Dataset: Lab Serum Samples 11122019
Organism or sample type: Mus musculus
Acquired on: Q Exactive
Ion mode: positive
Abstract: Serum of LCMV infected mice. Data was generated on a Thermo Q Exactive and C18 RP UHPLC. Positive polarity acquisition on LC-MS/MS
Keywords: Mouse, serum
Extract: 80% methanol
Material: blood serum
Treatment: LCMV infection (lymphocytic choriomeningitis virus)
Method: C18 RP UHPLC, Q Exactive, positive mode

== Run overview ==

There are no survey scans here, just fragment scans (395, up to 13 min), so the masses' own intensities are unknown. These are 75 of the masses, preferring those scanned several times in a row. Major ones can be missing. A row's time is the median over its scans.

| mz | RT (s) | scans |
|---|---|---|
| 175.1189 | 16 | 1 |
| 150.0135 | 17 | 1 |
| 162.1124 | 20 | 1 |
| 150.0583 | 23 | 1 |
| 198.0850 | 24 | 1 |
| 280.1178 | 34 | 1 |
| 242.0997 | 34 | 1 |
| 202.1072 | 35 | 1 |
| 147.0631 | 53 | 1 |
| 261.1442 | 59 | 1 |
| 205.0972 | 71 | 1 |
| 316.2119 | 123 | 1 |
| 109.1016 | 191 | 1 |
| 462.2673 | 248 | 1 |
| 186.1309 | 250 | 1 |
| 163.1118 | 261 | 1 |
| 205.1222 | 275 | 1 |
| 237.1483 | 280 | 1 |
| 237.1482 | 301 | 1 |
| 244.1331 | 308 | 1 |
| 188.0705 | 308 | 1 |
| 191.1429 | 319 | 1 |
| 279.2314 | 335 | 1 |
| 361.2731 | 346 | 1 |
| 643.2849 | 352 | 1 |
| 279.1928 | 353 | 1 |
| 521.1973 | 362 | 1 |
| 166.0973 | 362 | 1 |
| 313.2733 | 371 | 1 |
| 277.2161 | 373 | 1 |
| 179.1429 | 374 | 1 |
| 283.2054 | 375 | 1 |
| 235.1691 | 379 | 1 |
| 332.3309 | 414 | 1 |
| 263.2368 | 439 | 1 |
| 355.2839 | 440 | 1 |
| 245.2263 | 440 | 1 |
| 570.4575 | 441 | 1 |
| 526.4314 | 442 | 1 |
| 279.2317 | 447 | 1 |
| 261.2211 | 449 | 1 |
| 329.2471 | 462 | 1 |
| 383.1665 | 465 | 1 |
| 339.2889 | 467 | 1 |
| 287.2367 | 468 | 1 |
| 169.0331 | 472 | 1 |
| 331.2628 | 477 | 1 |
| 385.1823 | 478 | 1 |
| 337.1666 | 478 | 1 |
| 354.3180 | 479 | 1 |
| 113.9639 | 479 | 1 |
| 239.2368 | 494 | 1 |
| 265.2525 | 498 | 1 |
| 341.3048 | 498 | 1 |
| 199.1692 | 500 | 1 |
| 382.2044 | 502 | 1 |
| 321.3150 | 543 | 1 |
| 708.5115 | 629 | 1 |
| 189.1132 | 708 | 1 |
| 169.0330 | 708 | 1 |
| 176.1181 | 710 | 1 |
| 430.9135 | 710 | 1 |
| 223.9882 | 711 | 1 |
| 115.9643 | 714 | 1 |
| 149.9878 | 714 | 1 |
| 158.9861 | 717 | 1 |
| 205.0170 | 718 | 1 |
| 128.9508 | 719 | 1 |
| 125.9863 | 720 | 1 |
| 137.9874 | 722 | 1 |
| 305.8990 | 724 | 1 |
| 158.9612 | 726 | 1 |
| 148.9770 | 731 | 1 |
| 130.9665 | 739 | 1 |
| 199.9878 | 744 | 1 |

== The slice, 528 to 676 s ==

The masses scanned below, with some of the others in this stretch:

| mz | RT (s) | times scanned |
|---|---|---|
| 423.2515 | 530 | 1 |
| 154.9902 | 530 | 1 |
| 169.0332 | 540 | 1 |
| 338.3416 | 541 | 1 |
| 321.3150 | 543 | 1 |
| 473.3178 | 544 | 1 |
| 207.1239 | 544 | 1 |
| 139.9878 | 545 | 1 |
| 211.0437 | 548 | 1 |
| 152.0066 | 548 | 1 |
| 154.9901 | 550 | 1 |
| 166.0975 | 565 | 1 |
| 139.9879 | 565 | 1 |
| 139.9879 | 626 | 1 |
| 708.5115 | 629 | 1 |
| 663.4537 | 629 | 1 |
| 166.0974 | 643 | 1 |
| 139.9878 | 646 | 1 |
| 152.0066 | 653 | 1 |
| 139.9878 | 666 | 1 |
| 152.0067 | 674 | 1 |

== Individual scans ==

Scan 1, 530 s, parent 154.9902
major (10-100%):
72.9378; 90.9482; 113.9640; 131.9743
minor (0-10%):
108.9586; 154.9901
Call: Reads as inorganic or metal-containing ion.

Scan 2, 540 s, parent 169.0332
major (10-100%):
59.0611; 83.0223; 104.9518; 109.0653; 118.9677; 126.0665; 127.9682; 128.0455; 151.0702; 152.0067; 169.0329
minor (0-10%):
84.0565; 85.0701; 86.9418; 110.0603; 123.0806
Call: [M+Na]+ of C3H6N4O3, probably Triuret, NC(=O)NC(=O)NC(N)=O.

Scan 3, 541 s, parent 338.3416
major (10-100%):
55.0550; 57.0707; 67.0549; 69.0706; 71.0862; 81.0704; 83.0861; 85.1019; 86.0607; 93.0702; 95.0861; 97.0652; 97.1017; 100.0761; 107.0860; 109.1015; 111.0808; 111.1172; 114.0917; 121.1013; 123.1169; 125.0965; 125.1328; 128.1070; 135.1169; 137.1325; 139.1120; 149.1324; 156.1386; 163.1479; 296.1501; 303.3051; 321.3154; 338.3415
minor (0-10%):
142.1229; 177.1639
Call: Ion C22H44NO+, likely [M+H]+ of C22H43NO; structure open. Likely class: Fatty Acyls.

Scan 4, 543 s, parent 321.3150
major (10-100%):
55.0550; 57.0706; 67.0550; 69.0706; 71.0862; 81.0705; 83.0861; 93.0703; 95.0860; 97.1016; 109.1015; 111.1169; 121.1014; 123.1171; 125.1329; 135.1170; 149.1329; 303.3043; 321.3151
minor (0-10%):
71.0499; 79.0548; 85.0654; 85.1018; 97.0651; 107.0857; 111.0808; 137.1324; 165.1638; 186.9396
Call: Appears at about the same time as scan 3, and together they fit one molecule, C22H43NO, as [M+H]+ there and [M+H-NH3]+ here. So this ion is probably C22H41O+.

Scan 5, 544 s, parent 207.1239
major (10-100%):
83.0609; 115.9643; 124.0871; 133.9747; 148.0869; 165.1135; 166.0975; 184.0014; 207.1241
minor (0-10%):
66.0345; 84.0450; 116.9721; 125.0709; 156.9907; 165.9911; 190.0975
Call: The ion is C10H15N4O+.

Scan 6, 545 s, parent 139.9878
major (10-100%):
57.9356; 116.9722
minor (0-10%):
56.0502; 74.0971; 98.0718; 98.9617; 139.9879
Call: Probably not a sample metabolite as such: nickel adduct ion, NiC4H6N2+.

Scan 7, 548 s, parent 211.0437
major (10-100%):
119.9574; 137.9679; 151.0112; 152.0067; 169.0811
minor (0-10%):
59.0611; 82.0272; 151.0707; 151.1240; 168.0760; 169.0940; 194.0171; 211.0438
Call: Tentative formulas, best first: C5H8N4NaO4+ 0.08.

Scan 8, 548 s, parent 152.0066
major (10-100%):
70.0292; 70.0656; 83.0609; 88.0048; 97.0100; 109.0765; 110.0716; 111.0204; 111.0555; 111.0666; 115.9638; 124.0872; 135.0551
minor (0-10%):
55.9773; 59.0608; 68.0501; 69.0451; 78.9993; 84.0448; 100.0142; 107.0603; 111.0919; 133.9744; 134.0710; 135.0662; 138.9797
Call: Best ion formula, uncertain: C3H3N3NaO3+. This ion alone may not settle the call. Some main peaks are unassigned, so the spectrum may be mixed.

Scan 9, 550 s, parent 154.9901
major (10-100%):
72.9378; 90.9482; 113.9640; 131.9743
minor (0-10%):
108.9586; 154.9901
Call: Reads as inorganic or metal-containing ion.

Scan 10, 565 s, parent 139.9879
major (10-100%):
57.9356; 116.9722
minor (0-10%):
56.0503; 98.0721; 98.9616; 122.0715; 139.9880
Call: Probably not a sample metabolite as such: nickel adduct ion, NiC4H6N2+.

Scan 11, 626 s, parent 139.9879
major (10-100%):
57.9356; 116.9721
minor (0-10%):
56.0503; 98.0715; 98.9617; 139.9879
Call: Probably not a sample metabolite as such: nickel adduct ion, NiC4H6N2+.

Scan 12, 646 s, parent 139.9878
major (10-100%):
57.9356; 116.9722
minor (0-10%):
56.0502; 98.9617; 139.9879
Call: Reads as inorganic or metal-containing ion.

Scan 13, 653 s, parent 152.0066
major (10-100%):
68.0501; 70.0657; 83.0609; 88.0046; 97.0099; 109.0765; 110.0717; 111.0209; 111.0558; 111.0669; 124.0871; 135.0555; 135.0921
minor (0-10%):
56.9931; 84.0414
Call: No confident match or formula.

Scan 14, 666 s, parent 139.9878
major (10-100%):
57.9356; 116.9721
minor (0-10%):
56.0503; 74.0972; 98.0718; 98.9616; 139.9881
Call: Probably not a sample metabolite as such: nickel adduct ion, NiC4H6N2+.

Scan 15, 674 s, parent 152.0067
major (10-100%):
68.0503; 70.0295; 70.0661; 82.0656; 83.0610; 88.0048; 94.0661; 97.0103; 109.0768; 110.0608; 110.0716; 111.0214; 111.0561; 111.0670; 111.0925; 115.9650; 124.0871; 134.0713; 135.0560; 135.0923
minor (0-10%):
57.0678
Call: Best ion formula, uncertain: C3H3N3NaO3+. This ion alone may not settle the call. Some main peaks are unassigned, so the spectrum may be mixed.

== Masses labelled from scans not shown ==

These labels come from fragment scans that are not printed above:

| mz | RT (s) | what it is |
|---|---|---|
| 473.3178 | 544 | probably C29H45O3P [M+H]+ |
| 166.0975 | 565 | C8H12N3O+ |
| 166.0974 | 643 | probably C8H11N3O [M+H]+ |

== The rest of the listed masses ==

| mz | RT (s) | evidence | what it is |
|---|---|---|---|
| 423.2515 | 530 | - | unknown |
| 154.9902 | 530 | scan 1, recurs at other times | probably an inorganic or metal-containing ion (perhaps background, or a peak's tail) |
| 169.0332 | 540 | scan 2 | likely Triuret, C3H6N4O3 [M+Na]+ |
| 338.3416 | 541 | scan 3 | probably C22H43NO [M+H]+ |
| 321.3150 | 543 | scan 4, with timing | probably [M+H-NH3]+ of the molecule that gives 338.3416 (C22H43NO) |
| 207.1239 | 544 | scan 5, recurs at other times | C10H15N4O+ (perhaps background, or a peak's tail) |
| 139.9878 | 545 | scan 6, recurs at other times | probably a nickel adduct ion (perhaps background, or a peak's tail) |
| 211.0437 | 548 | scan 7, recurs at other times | unknown (perhaps background, or a peak's tail) |
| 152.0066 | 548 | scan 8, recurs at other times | tentatively C3H3N3NaO3+ (the spectrum may be mixed) (perhaps background, or a peak's tail) |
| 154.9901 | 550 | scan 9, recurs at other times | probably an inorganic or metal-containing ion (perhaps background, or a peak's tail) |
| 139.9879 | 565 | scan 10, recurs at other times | probably a nickel adduct ion (perhaps background, or a peak's tail) |
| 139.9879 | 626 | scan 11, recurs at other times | probably a nickel adduct ion (perhaps background, or a peak's tail) |
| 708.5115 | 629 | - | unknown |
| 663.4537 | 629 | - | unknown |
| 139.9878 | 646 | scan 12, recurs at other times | probably an inorganic or metal-containing ion (perhaps background, or a peak's tail) |
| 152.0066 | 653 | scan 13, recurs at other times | unknown (perhaps background, or a peak's tail) |
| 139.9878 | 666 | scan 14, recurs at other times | probably a nickel adduct ion (perhaps background, or a peak's tail) |
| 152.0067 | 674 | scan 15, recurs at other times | tentatively C3H3N3NaO3+ (the spectrum may be mixed) (perhaps background, or a peak's tail) |

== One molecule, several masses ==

- At 541 s, 2 masses probably come from one molecule, C22H43NO: 338.3416 [M+H]+ and 321.3150 [M+H-NH3]+.